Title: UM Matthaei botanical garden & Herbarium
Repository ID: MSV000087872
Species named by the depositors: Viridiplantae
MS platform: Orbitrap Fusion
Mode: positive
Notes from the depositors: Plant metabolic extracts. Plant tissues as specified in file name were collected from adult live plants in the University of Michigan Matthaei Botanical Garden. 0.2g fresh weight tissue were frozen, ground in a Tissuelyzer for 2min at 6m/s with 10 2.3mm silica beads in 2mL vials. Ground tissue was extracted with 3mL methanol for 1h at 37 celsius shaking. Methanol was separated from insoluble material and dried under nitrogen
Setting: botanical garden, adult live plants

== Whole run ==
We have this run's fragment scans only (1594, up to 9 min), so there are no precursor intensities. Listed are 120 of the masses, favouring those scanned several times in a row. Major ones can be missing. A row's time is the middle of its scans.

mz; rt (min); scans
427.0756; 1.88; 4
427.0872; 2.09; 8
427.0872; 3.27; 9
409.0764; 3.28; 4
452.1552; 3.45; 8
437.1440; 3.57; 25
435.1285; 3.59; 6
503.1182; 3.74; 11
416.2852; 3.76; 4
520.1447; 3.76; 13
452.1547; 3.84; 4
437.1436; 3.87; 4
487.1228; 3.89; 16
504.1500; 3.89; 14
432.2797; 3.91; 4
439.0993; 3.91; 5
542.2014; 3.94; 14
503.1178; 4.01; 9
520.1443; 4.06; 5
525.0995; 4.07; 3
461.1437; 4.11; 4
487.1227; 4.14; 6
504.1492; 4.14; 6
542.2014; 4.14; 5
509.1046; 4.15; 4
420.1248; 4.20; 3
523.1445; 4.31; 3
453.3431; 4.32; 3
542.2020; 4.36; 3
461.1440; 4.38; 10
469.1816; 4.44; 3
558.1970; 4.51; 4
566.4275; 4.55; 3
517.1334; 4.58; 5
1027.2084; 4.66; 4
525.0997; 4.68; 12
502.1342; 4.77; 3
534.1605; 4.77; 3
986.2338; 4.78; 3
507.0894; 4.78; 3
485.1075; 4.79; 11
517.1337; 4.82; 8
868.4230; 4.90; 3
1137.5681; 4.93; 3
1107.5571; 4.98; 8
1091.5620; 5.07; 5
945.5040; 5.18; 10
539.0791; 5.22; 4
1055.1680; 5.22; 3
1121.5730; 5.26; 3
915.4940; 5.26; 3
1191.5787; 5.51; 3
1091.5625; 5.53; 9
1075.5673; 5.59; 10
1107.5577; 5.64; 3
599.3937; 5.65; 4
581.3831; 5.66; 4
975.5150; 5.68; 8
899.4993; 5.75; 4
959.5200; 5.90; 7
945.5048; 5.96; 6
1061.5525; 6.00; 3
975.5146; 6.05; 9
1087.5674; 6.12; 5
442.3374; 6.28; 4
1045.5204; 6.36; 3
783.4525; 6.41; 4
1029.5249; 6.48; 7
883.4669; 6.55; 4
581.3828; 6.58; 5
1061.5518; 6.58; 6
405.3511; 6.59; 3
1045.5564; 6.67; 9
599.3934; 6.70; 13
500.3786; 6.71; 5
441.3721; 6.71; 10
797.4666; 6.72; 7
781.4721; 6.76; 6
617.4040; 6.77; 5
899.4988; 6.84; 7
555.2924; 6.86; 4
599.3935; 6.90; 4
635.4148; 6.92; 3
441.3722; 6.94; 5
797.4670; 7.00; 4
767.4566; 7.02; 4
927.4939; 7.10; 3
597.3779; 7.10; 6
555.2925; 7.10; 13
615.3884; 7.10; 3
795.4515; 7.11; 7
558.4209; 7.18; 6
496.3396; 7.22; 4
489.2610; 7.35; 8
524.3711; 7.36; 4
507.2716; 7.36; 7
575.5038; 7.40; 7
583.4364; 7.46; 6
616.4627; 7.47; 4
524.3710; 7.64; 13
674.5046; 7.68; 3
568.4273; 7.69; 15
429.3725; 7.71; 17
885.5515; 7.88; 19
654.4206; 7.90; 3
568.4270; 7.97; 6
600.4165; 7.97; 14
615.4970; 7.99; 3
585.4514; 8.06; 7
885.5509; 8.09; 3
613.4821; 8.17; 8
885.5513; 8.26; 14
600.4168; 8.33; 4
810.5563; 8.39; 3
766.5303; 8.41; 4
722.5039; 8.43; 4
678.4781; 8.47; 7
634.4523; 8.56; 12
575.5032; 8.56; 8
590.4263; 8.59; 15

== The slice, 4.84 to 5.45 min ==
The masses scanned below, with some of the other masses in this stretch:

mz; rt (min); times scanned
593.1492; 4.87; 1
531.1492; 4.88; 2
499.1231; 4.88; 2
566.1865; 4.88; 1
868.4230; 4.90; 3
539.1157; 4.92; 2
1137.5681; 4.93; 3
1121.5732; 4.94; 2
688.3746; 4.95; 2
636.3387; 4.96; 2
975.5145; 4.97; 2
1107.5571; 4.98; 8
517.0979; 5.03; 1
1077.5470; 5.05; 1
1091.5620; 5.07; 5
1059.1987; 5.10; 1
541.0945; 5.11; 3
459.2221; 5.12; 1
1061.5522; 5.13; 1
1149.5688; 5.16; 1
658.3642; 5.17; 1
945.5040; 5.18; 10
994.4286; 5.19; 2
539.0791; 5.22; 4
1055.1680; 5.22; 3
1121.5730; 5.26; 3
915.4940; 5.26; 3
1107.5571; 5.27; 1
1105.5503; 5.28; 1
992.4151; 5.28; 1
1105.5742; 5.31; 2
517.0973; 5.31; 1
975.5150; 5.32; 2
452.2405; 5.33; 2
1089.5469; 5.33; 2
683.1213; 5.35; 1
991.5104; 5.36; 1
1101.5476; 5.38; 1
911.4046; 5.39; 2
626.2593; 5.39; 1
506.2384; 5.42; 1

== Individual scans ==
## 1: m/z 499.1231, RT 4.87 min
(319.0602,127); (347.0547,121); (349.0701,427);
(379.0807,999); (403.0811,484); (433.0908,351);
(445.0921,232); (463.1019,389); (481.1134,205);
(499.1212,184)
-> Ion formula C25H23O11+; adduct and structure open.
Annotated peaks: m/z 319.0602 C19H11O5+ (C6H12O6 lost); m/z 347.0547 C20H11O6+ (C5H12O5 lost); m/z 349.0701 C20H13O6+ (C5H10O5 lost); m/z 379.0807 C21H15O7+ (C4H8O4 lost); m/z 403.0811 C23H15O7+; m/z 433.0908 C24H17O8+; m/z 445.0921 C25H17O8+ (3 H2O lost); m/z 463.1019 C25H19O9+ (2 H2O lost); m/z 481.1134 C25H21O10+ (H2O lost); m/z 499.1212 C25H23O11+ (precursor)

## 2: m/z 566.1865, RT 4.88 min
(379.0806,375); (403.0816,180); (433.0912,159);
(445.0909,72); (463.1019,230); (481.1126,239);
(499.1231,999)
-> Tentative composition C26H32NO13+.
Annotated peaks: m/z 403.0816 C23H15O7+; m/z 433.0912 C24H17O8+; m/z 463.1019 C25H19O9+; m/z 481.1126 C25H21O10+; m/z 499.1231 C25H23O11+

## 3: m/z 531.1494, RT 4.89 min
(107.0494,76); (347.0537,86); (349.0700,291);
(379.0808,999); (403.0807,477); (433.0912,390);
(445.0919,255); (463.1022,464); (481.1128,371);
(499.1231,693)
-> Ion C26H27O12+, likely [M+H]+ of C26H26O12; structure open.
Annotated peaks: m/z 107.0494 C7H7O+; m/z 349.0700 C20H13O6+ (C6H14O6 lost); m/z 379.0808 C21H15O7+ (C5H12O5 lost); m/z 403.0807 C23H15O7+; m/z 433.0912 C24H17O8+; m/z 445.0919 C25H17O8+; m/z 463.1022 C25H19O9+; m/z 481.1128 C25H21O10+; m/z 499.1231 C25H23O11+ (CH4O lost)

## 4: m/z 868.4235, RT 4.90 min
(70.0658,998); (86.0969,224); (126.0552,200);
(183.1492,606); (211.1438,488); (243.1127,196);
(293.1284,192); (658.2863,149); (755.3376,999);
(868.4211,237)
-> Small ions: 126.0552 C6H8NO2+, 86.0969 C5H12N+, 70.0658 C4H8N+. Often a marker: 86.0969 (leucine or isoleucine immonium), 70.0658 (proline immonium); isomers are possible.

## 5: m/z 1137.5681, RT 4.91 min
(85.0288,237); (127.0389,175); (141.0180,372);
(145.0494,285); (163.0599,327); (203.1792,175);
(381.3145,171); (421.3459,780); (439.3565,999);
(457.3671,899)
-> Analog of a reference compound (CC1(C)CC2C3=CCC4C5(C)CCC(OC6OC(C(=O)O)C(O)C(O)C6OC6OC(CO)C(O)C(O)C6O)C(C)(CO)C5CCC4(C)C3(C)CCC2(C)C(OC2OCC(O)C(OC3OC(CO)C(O)C(O)C3O)C2O)C1O); mass difference +30.0106, +CH2O. Ion C54H89O25+, neutral C54H88O25. The link is tentative.
Annotated peaks: m/z 85.0288 C4H5O2+; m/z 127.0389 C6H7O3+; m/z 141.0180 C6H5O4+; m/z 145.0494 C6H9O4+; m/z 163.0599 C6H11O5+; m/z 381.3145 C27H41O+; m/z 421.3459 C30H45O+; m/z 439.3565 C30H47O2+; m/z 457.3671 C30H49O3+

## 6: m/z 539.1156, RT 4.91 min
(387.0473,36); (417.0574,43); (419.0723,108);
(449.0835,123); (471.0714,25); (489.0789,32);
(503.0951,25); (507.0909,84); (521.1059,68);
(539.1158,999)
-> Ion C25H24NaO12+, likely [M+Na]+ of C25H24O12; structure open.
Annotated peaks: m/z 387.0473 C20H12NaO7+ (C5H12O5 lost); m/z 417.0574 C21H14NaO8+ (C4H10O4 lost); m/z 419.0723 C21H16NaO8+ (C4H8O4 lost); m/z 449.0835 C22H18NaO9+ (C3H6O3 lost); m/z 507.0909 C24H20NaO11+ (CH4O lost); m/z 521.1059 C25H22NaO11+ (H2O lost); m/z 539.1158 C25H24NaO12+ (precursor)

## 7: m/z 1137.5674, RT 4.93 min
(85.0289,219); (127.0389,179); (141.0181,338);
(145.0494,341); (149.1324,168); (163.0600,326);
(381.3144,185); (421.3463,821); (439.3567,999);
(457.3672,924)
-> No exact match. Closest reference: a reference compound, CC1(C)CC2C3=CCC4C5(C)CCC(OC6OC(C(=O)O)C(O)C(O)C6OC6OC(CO)C(O)C(O)C6O)C(C)(CO)C5CCC4(C)C3(C)CCC2(C)C(OC2OCC(O)C(OC3OC(CO)C(O)C(O)C3O)C2O)C1O ([M+H]+ 1107.5582), shifted by +30.0106 (+CH2O). Ion C54H89O25+, neutral C54H88O25. Treat the relationship as a lead only.
Annotated peaks: m/z 85.0289 C4H5O2+; m/z 127.0389 C6H7O3+; m/z 141.0181 C6H5O4+; m/z 145.0494 C6H9O4+; m/z 163.0600 C6H11O5+; m/z 381.3144 C27H41O+; m/z 421.3463 C30H45O+; m/z 439.3567 C30H47O2+; m/z 457.3672 C30H49O3+

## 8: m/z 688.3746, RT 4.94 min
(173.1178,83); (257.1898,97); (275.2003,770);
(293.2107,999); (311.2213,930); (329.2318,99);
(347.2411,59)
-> Ranked ion formulas (unconfirmed): C30H58NO16+ 0.76. Top candidate: [M+NH4]+ of C30H54O16. Under C30H58NO16+: fragments: 329.2318 C18H33O5+, 311.2213 C18H31O4+, 293.2107 C18H29O3+, 275.2003 C18H27O2+, 257.1898 C18H25O+, 173.1178 C9H17O3+.

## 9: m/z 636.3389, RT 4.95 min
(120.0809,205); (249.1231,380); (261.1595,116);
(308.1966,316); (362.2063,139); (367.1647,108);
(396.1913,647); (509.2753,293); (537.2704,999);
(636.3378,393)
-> Ion C34H46N5O7+, likely [M+H]+ of C34H45N5O7; structure open. Likely class: Carboxylic acids and derivatives.
Annotated peaks: m/z 120.0809 C8H10N+; m/z 249.1231 C13H17N2O3+; m/z 261.1595 C15H21N2O2+; m/z 308.1966 C16H26N3O3+; m/z 362.2063 C19H28N3O4+; m/z 367.1647 C21H23N2O4+; m/z 396.1913 C22H26N3O4+; m/z 509.2753 C28H37N4O5+ (C6H9NO2 lost); m/z 537.2704 C29H37N4O6+ (C5H9NO lost); m/z 636.3378 C34H46N5O7+ (precursor)
Candidates for C34H45N5O7 [M+H]+, with the chance of each: CCC(C)C1NC(=O)C2C(CCN2C(=O)C(N)C(C)C)Oc2ccc(cc2)CC(C(=O)O)NC(=O)C(Cc2ccccc2)NC1=O, p=43%; not listed, p=57%

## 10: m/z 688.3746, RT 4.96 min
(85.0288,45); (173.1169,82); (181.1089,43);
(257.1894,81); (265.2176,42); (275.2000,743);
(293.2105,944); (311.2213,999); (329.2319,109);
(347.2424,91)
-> Ion C30H58NO16+; neutral C30H54O16, RDBE 4; structure open.
Annotated peaks: m/z 85.0288 C4H5O2+; m/z 173.1169 C9H17O3+; m/z 257.1894 C18H25O+; m/z 275.2000 C18H27O2+; m/z 293.2105 C18H29O3+; m/z 311.2213 C18H31O4+; m/z 329.2319 C18H33O5+; m/z 347.2424 C18H35O6+

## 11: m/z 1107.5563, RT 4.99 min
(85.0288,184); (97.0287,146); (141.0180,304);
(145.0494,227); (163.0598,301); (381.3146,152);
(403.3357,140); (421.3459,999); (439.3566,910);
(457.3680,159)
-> Ion C53H87O24+, likely [M+H]+ of C53H86O24; structure open.
Annotated peaks: m/z 85.0288 C4H5O2+; m/z 97.0287 C5H5O2+; m/z 141.0180 C6H5O4+; m/z 145.0494 C6H9O4+; m/z 163.0598 C6H11O5+; m/z 381.3146 C27H41O+; m/z 403.3357 C30H43+; m/z 421.3459 C30H45O+; m/z 439.3566 C30H47O2+; m/z 457.3680 C30H49O3+
Candidates for C53H86O24 [M+H]+, with the chance of each: Soyasaponin A2, CC1(C)CC2C3=CCC4C5(C)CCC(OC6OC(C(=O)O)C(O)C(O)C6OC6OC(CO)C(O)C(O)C6O)C(C)(CO)C5CCC4(C)C3(C)CCC2(C)C(OC2OCC(O)C(OC3OC(CO)C(O)C(O)C3O)C2O)C1O, p=24%; CC1(C)CC2C3=CCC4C5(C)CCC(OC6OC(C(=O)O)C(O)C(O)C6OC6OC(CO)C(O)C(O)C6OC6OC(CO)C(O)C(O)C6O)C(C)(CO)C5CCC4(C)C3(C)CCC2(C)C(OC2OCC(O)C(O)C2O)C1O, p=10%; CC1(C)CC2C3=CCC4C5(C)CCC(OC6OC(C(=O)O)C(O)C(O)C6OC6OC(CO)C(O)C(O)C6O)C(C)(CO)C5CCC4(C)C3(C)CCC2(C)C(OC2OCC(O)C(O)C2OC2OC(CO)C(O)C(O)C2O)C1O, p=9%; not listed, p=57%

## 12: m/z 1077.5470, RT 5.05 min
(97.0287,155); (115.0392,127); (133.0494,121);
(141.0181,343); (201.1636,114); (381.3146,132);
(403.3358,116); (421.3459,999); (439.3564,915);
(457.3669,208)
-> [M+H]+ of C52H84O23; a weak lead is CC1(C)CC2C3=CCC4C5(C)CCC(OC6OC(C(=O)O)C(O)C(O)C6OC6OC(CO)C(O)C(O)C6O)C(C)(CO)C5CCC4(C)C3(C)CCC2(C)C(OC2OCC(O)C(OC3OCC(O)C(O)C3O)C2O)C1O or something close to it.
Annotated peaks: m/z 97.0287 C5H5O2+; m/z 115.0392 C5H7O3+; m/z 133.0494 C5H9O4+; m/z 141.0181 C6H5O4+; m/z 381.3146 C27H41O+; m/z 403.3358 C30H43+; m/z 421.3459 C30H45O+; m/z 439.3564 C30H47O2+; m/z 457.3669 C30H49O3+

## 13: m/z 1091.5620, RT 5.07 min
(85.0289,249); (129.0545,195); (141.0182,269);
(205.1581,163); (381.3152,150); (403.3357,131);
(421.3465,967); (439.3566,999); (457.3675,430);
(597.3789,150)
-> Ion C53H87O23+, likely [M+H]+ of C53H86O23; structure open.
Annotated peaks: m/z 85.0289 C4H5O2+; m/z 129.0545 C6H9O3+; m/z 141.0182 C6H5O4+; m/z 205.1581 C14H21O+; m/z 381.3152 C27H41O+; m/z 403.3357 C30H43+; m/z 421.3465 C30H45O+; m/z 439.3566 C30H47O2+; m/z 457.3675 C30H49O3+
Candidates for C53H86O23 [M+H]+, with the chance of each: Kudzusaponin SA3, CC1OC(OC2C(OC3C(OC4CCC5(C)C(CCC6(C)C5CC=C5C7CC(C)(C)C(O)C(OC8OCC(O)C(O)C8O)C7(C)CCC56C)C4(C)CO)OC(C(=O)O)C(O)C3O)OC(CO)C(O)C2O)C(O)C(O)C1O, p=15%; CC1OC(OC2C(OC3C(OC4CCC5(C)C(CCC6(C)C5CC=C5C7CC(C)(C)C(OC8OCC(O)C(O)C8O)C(O)C7(C)CCC56C)C4(C)CO)OC(C(=O)O)C(O)C3O)OC(CO)C(O)C2O)C(O)C(O)C1O, p=3%; not listed, p=82%

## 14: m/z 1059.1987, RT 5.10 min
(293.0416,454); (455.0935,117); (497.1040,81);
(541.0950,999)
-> Ion formula C48H44NaO26+; adduct and structure open. Some main peaks are unassigned, so the spectrum may be mixed.

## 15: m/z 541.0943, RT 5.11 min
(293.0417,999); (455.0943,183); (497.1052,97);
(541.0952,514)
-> Ion formula C24H22NaO13+; adduct and structure open.
Annotated peaks: m/z 293.0417 C15H10NaO5+; m/z 455.0943 C21H20NaO10+ (C3H2O3 lost); m/z 497.1052 C23H22NaO11+ (CO2 lost); m/z 541.0952 C24H22NaO13+ (precursor)

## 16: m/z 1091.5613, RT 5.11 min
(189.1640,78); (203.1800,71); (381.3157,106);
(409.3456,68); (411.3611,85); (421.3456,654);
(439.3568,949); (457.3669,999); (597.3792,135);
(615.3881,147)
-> Ion C53H87O23+, likely [M+H]+ of C53H86O23; structure open.
Annotated peaks: m/z 381.3157 C27H41O+; m/z 409.3456 C29H45O+; m/z 411.3611 C29H47O+; m/z 421.3456 C30H45O+; m/z 439.3568 C30H47O2+; m/z 457.3669 C30H49O3+; m/z 615.3881 C36H55O8+
Candidates for C53H86O23 [M+H]+, with the chance of each: Kudzusaponin SA3, CC1OC(OC2C(OC3C(OC4CCC5(C)C(CCC6(C)C5CC=C5C7CC(C)(C)C(O)C(OC8OCC(O)C(O)C8O)C7(C)CCC56C)C4(C)CO)OC(C(=O)O)C(O)C3O)OC(CO)C(O)C2O)C(O)C(O)C1O, p=44%; CC1OC(OC2C(OC3C(OC4CCC5(C)C(CCC6(C)C5CC=C5C7CC(C)(COC8OC(CO)C(O)C(O)C8O)CC(O)C7(C)CCC56C)C4(C)CO)OC(C(=O)O)C(O)C3O)OCC(O)C2O)C(O)C(O)C1O, p=9%; CC1OC(OC2C(OC3C(OC4CCC5(C)C(CCC6(C)C5CC=C5C7CC(C)(C)C(OC8OCC(O)C(O)C8O)C(O)C7(C)CCC56C)C4(C)CO)OC(C(=O)O)C(O)C3O)OC(CO)C(O)C2O)C(O)C(O)C1O, p=3%; not listed, p=44%

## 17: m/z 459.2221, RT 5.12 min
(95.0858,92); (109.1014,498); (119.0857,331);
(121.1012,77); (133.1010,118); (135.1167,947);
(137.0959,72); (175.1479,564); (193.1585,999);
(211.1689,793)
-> [M+H]+ of C22H34O10; a weak lead is CC1=CC(=O)CC(C)(C)C1CCC(C)OC1OC(COC(=O)CC(=O)O)C(O)C(O)C1O or something close to it. Likely class: Fatty Acyls.
Annotated peaks: m/z 95.0858 C7H11+; m/z 109.1014 C8H13+; m/z 119.0857 C9H11+; m/z 121.1012 C9H13+; m/z 133.1010 C10H13+; m/z 137.0959 C9H13O+; m/z 193.1585 C13H21O+; m/z 211.1689 C13H23O2+

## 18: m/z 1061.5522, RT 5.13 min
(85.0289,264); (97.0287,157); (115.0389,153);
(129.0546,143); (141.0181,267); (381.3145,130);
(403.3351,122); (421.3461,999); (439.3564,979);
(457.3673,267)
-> Ion C52H85O22+, likely [M+H]+ of C52H84O22; structure open.
Annotated peaks: m/z 85.0289 C4H5O2+; m/z 97.0287 C5H5O2+; m/z 115.0389 C5H7O3+; m/z 129.0546 C6H9O3+; m/z 141.0181 C6H5O4+; m/z 381.3145 C27H41O+; m/z 403.3351 C30H43+; m/z 421.3461 C30H45O+; m/z 439.3564 C30H47O2+; m/z 457.3673 C30H49O3+

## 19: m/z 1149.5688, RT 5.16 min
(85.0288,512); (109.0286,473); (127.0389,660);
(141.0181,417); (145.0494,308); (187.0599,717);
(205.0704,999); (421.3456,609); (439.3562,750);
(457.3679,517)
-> [M+H]+ of C55H88O25; a weak lead is CC(=O)OC1CC(C)(C)CC2C3=CCC4C5(C)CCC(OC6OC(C(=O)O)C(O)C(OC7OCC(O)C(O)C7OC7OC(CO)C(O)C(O)C7O)C6OC6OC(CO)C(O)C(O)C6O)C(C)(C)C5CCC4(C)C3(C)CC(O)C12CO or something close to it.
Annotated peaks: m/z 85.0288 C4H5O2+; m/z 109.0286 C6H5O2+; m/z 127.0389 C6H7O3+; m/z 141.0181 C6H5O4+; m/z 145.0494 C6H9O4+; m/z 187.0599 C8H11O5+; m/z 205.0704 C8H13O6+; m/z 421.3456 C30H45O+; m/z 439.3562 C30H47O2+; m/z 457.3679 C30H49O3+

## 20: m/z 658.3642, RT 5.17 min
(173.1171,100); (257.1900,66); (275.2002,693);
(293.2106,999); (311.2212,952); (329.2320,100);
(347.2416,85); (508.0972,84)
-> Ranked ion formulas (unconfirmed): C29H56NO15+ 0.70. Top candidate: [M+NH4]+ of C29H52O15. Under C29H56NO15+: fragments: 347.2416 C18H35O6+, 329.2320 C18H33O5+, 311.2212 C18H31O4+, 293.2106 C18H29O3+, 275.2002 C18H27O2+, 257.1900 C18H25O+, 173.1171 C9H17O3+.

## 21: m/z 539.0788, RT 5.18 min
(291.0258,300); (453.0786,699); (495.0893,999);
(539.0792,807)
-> Ion C24H20NaO13+, likely [M+Na]+ of C24H20O13; structure open.
Annotated peaks: m/z 291.0258 C15H8NaO5+; m/z 453.0786 C21H18NaO10+ (C3H2O3 lost); m/z 495.0893 C23H20NaO11+ (CO2 lost); m/z 539.0792 C24H20NaO13+ (precursor)
Candidates for C24H20O13 [M+Na]+, with the chance of each: O=C(O)CC(=O)OCC1OC(Oc2ccc3c(c2)oc(=O)c2c4ccc(O)cc4oc32)C(O)C(O)C1O (in silico), p=15%; not listed, p=85%

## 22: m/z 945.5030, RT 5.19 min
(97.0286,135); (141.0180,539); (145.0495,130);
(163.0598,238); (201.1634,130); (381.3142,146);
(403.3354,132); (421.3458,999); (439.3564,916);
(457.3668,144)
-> Ion C47H77O19+, likely [M+H]+ of C47H76O19; structure open.
Annotated peaks: m/z 97.0286 C5H5O2+; m/z 141.0180 C6H5O4+; m/z 145.0495 C6H9O4+; m/z 163.0598 C6H11O5+; m/z 381.3142 C27H41O+; m/z 403.3354 C30H43+; m/z 421.3458 C30H45O+; m/z 439.3564 C30H47O2+; m/z 457.3668 C30H49O3+
Candidates for C47H76O19 [M+H]+, with the chance of each: Kudzusaponin SA2, CC1(C)CC2C3=CCC4C5(C)CCC(OC6OC(C(=O)O)C(O)C(O)C6OC6OC(CO)C(O)C(O)C6O)C(C)(CO)C5CCC4(C)C3(C)CCC2(C)C(OC2OCC(O)C(O)C2O)C1O, p=25%; CC1(C)CC2C3=CCC4C5(C)CCC(OC6OC(C(=O)O)C(O)C(O)C6O)C(C)(CO)C5CCC4(C)C3(C)CCC2(C)C(OC2OCC(O)C(OC3OC(CO)C(O)C(O)C3O)C2O)C1O, p=4%; not listed, p=71%

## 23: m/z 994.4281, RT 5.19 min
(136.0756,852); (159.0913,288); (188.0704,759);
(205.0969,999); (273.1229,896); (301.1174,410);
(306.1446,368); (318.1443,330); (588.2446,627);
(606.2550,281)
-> Small ions: 159.0913 C10H11N2+, 136.0756 C8H10NO+. Often a marker: 159.0913 (tryptophan immonium), 136.0756 (tyrosine immonium); isomers are possible.

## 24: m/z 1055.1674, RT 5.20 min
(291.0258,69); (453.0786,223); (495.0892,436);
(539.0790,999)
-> Elutes with scan 21, and together they fit one molecule, C24H20O13, as [M+Na]+ there and [2M+Na]+ here. That would make the ion C48H40NaO26+.

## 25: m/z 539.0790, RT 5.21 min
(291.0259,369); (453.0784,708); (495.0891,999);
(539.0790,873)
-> Ion C24H20NaO13+, likely [M+Na]+ of C24H20O13; structure open.
Annotated peaks: m/z 291.0259 C15H8NaO5+; m/z 453.0784 C21H18NaO10+ (C3H2O3 lost); m/z 495.0891 C23H20NaO11+ (CO2 lost); m/z 539.0790 C24H20NaO13+ (precursor)
Candidates for C24H20O13 [M+Na]+, with the chance of each: O=C(O)CC(=O)OCC1OC(Oc2ccc3c(c2)oc(=O)c2c4ccc(O)cc4oc32)C(O)C(O)C1O (in silico), p=15%; not listed, p=85%

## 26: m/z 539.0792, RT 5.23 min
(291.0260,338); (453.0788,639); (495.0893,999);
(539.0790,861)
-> Ion C24H20NaO13+, likely [M+Na]+ of C24H20O13; structure open.
Annotated peaks: m/z 291.0260 C15H8NaO5+; m/z 453.0788 C21H18NaO10+ (C3H2O3 lost); m/z 495.0893 C23H20NaO11+ (CO2 lost); m/z 539.0790 C24H20NaO13+ (precursor)
Candidates for C24H20O13 [M+Na]+, with the chance of each: O=C(O)CC(=O)OCC1OC(Oc2ccc3c(c2)oc(=O)c2c4ccc(O)cc4oc32)C(O)C(O)C1O (in silico), p=15%; not listed, p=85%

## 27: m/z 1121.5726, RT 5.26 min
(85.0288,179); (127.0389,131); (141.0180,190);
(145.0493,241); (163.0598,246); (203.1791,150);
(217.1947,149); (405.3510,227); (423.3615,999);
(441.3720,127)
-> Ion C54H89O24+, likely [M+H]+ of C54H88O24; structure open. Likely class: Prenol lipids.
Annotated peaks: m/z 85.0288 C4H5O2+; m/z 127.0389 C6H7O3+; m/z 141.0180 C6H5O4+; m/z 145.0493 C6H9O4+; m/z 163.0598 C6H11O5+; m/z 217.1947 C16H25+; m/z 405.3510 C30H45+; m/z 423.3615 C30H47O+; m/z 441.3720 C30H49O2+

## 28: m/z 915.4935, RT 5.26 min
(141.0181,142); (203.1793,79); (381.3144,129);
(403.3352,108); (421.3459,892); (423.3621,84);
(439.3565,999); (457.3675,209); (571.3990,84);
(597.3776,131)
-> Ion C46H75O18+, likely [M+H]+ of C46H74O18; structure open.
Annotated peaks: m/z 141.0181 C6H5O4+; m/z 381.3144 C27H41O+; m/z 403.3352 C30H43+; m/z 421.3459 C30H45O+; m/z 423.3621 C30H47O+; m/z 439.3565 C30H47O2+; m/z 457.3675 C30H49O3+; m/z 571.3990 C35H55O6+; m/z 597.3776 C36H53O7+

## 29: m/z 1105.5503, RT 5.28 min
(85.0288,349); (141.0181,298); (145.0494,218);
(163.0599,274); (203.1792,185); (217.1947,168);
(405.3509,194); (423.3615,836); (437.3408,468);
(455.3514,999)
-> Small ions: 85.0288 C4H5O2+.

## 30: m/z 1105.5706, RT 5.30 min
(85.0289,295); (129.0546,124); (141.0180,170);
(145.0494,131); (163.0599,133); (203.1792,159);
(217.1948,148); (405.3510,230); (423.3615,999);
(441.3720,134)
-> Ion C54H87O23+, likely [M+H]+ of C54H86O23; structure open. Likely class: Prenol lipids. The selected precursor is its M+2 isotope peak.

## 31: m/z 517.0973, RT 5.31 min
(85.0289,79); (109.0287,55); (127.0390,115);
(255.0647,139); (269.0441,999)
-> Ion formula C24H21O13+; adduct and structure open.
Annotated peaks: m/z 85.0289 C4H5O2+; m/z 109.0287 C6H5O2+; m/z 127.0390 C6H7O3+; m/z 255.0647 C15H11O4+; m/z 269.0441 C15H9O5+

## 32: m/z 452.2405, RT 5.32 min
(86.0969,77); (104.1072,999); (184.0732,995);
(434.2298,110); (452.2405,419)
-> Ion C20H39NO8P+, likely [M+H]+ of C20H38NO8P; structure open. Likely class: Glycerophospholipids.
Annotated peaks: m/z 86.0969 C5H12N+; m/z 104.1072 C5H14NO+; m/z 184.0732 C5H15NO4P+; m/z 434.2298 C20H37NO7P+ (H2O lost); m/z 452.2405 C20H39NO8P+ (precursor)

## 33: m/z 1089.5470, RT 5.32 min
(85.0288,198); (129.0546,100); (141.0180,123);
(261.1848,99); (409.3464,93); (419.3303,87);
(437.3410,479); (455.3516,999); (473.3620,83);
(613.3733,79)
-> Ion C53H85O23+, likely [M+H]+ of C53H84O23; structure open.
Annotated peaks: m/z 85.0288 C4H5O2+; m/z 129.0546 C6H9O3+; m/z 141.0180 C6H5O4+; m/z 261.1848 C17H25O2+; m/z 409.3464 C29H45O+; m/z 419.3303 C30H43O+; m/z 437.3410 C30H45O2+; m/z 455.3516 C30H47O3+; m/z 473.3620 C30H49O4+; m/z 613.3733 C36H53O8+

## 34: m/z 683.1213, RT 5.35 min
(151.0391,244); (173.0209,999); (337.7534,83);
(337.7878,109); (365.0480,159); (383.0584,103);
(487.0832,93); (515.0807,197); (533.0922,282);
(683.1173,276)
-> Tentative composition C30H28NaO17+.
Annotated peaks: m/z 151.0391 C8H7O3+; m/z 173.0209 C8H6NaO3+; m/z 365.0480 C14H14NaO10+; m/z 383.0584 C14H16NaO11+; m/z 487.0832 C21H20NaO12+ (C9H8O5 lost); m/z 683.1173 C30H28NaO17+ (precursor)

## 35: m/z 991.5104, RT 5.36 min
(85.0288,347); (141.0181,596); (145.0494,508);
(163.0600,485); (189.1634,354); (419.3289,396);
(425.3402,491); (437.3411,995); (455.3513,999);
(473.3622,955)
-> Ion C48H79O21+, likely [M+H]+ of C48H78O21; structure open.
Annotated peaks: m/z 85.0288 C4H5O2+; m/z 141.0181 C6H5O4+; m/z 145.0494 C6H9O4+; m/z 163.0600 C6H11O5+; m/z 425.3402 C29H45O2+; m/z 437.3411 C30H45O2+; m/z 455.3513 C30H47O3+; m/z 473.3622 C30H49O4+

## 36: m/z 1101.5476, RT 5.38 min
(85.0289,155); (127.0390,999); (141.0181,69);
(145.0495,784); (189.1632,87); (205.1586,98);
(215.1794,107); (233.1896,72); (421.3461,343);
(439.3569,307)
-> [M+H-H2O]+ of C54H86O24; a weak lead is CC1(C)CCC2(C(=O)OC3OC(CO)C(O)C(O)C3O)CCC3(C)C(=CCC4C5(C)CCC(OC6OC(C(=O)O)C(O)C(O)C6OC6OC(CO)C(OC7OC(CO)C(O)C(O)C7O)C(O)C6O)C(C)(C)C5CCC43C)C2C1 or something close to it.
Annotated peaks: m/z 85.0289 C4H5O2+; m/z 127.0390 C6H7O3+; m/z 141.0181 C6H5O4+; m/z 145.0495 C6H9O4+; m/z 205.1586 C14H21O+; m/z 215.1794 C16H23+; m/z 233.1896 C16H25O+; m/z 421.3461 C30H45O+; m/z 439.3569 C30H47O2+

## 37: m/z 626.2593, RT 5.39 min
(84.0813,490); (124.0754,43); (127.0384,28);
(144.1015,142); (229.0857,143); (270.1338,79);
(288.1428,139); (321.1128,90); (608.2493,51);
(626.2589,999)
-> Mass differences fit H2O to 608.2493. Small ions: 124.0754 C7H10NO+, 84.0813 C5H10N+. Often a marker: 84.0813 (lysine or pipecolate immonium); isomers are possible. Ranked ion formulas (unconfirmed): C34H44NO6S2+ 0.12.

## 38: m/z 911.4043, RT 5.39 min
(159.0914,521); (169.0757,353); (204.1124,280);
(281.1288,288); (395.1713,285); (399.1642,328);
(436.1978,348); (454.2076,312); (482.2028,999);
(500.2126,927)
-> Tentative composition C45H55N10O11+.
Annotated peaks: m/z 159.0914 C10H11N2+; m/z 169.0757 C11H9N2+; m/z 204.1124 C11H14N3O+; m/z 281.1288 C17H17N2O2+

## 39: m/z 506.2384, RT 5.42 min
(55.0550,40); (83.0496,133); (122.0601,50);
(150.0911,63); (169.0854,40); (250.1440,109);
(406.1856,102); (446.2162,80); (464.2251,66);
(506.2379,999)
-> Ranked ion formulas (unconfirmed): C26H36NO9+ 0.67. Under C26H36NO9+: peaks explained: 446.2162 C24H32NO7+, 406.1856 C21H28NO7+, 250.1440 C14H20NO3+, 169.0854 C9H13O3+, 150.0911 C9H12NO+, 83.0496 C5H7O+, 55.0550 C4H7+.

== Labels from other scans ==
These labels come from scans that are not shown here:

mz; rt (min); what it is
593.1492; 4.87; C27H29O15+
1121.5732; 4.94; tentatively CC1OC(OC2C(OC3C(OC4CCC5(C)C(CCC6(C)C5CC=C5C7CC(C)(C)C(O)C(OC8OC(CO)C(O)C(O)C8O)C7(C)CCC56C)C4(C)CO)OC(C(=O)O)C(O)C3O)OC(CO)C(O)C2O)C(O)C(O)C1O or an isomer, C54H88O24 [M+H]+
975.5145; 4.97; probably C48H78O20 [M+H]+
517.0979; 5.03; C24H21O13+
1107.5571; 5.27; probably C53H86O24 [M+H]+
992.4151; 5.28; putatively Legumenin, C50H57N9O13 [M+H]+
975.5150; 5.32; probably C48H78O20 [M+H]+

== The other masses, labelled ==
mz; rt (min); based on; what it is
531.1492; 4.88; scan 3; probably C26H26O12 [M+H]+
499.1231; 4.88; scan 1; C25H23O11+
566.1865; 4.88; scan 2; tentatively C26H32NO13+
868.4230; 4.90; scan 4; unknown
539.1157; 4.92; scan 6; probably C25H24O12 [M+Na]+
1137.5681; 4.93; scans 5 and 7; probably C54H88O25 [M+H]+
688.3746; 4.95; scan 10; C30H58NO16+
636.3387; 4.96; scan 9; probably C34H45N5O7 [M+H]+
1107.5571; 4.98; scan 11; probably C53H86O24 [M+H]+
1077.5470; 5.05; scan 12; tentatively CC1(C)CC2C3=CCC4C5(C)CCC(OC6OC(C(=O)O)C(O)C(O)C6OC6OC(CO)C(O)C(O)C6O)C(C)(CO)C5CCC4(C)C3(C)CCC2(C)C(OC2OCC(O)C(OC3OCC(O)C(O)C3O)C2O)C1O or an isomer, C52H84O23 [M+H]+
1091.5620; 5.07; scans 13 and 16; probably C53H86O23 [M+H]+
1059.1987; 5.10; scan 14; probably C48H44NaO26+ (the spectrum may be mixed)
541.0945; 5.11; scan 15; C24H22NaO13+
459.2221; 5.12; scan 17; tentatively CC1=CC(=O)CC(C)(C)C1CCC(C)OC1OC(COC(=O)CC(=O)O)C(O)C(O)C1O or an isomer, C22H34O10 [M+H]+
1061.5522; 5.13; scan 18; probably C52H84O22 [M+H]+
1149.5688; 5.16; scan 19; tentatively CC(=O)OC1CC(C)(C)CC2C3=CCC4C5(C)CCC(OC6OC(C(=O)O)C(O)C(OC7OCC(O)C(O)C7OC7OC(CO)C(O)C(O)C7O)C6OC6OC(CO)C(O)C(O)C6O)C(C)(C)C5CCC4(C)C3(C)CC(O)C12CO or an isomer, C55H88O25 [M+H]+
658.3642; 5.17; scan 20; unknown
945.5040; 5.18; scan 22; probably C47H76O19 [M+H]+
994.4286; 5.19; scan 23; unknown
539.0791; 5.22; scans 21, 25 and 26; probably C24H20O13 [M+Na]+
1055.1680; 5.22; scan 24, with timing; probably [2M+Na]+ of the molecule that gives 539.0791 (C24H20O13)
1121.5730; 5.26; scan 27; probably C54H88O24 [M+H]+
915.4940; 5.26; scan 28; probably C46H74O18 [M+H]+
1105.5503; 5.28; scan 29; unknown
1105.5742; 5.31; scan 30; perhaps an isotope peak of C54H87O23+
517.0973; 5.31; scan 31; C24H21O13+
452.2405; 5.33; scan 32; probably C20H38NO8P [M+H]+
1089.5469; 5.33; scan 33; probably C53H84O23 [M+H]+
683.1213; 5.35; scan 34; tentatively C30H28NaO17+
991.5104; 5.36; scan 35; probably C48H78O21 [M+H]+
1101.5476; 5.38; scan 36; tentatively CC1(C)CCC2(C(=O)OC3OC(CO)C(O)C(O)C3O)CCC3(C)C(=CCC4C5(C)CCC(OC6OC(C(=O)O)C(O)C(O)C6OC6OC(CO)C(OC7OC(CO)C(O)C(O)C7O)C(O)C6O)C(C)(C)C5CCC43C)C2C1 or an isomer, C54H86O24 [M+H-H2O]+
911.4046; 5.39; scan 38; tentatively C45H55N10O11+
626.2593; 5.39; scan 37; unknown
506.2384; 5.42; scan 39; unknown

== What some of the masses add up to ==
- At 5.22 min, 2 masses probably come from one molecule, C24H20O13: 539.0791 [M+Na]+ and 1055.1680 [2M+Na]+.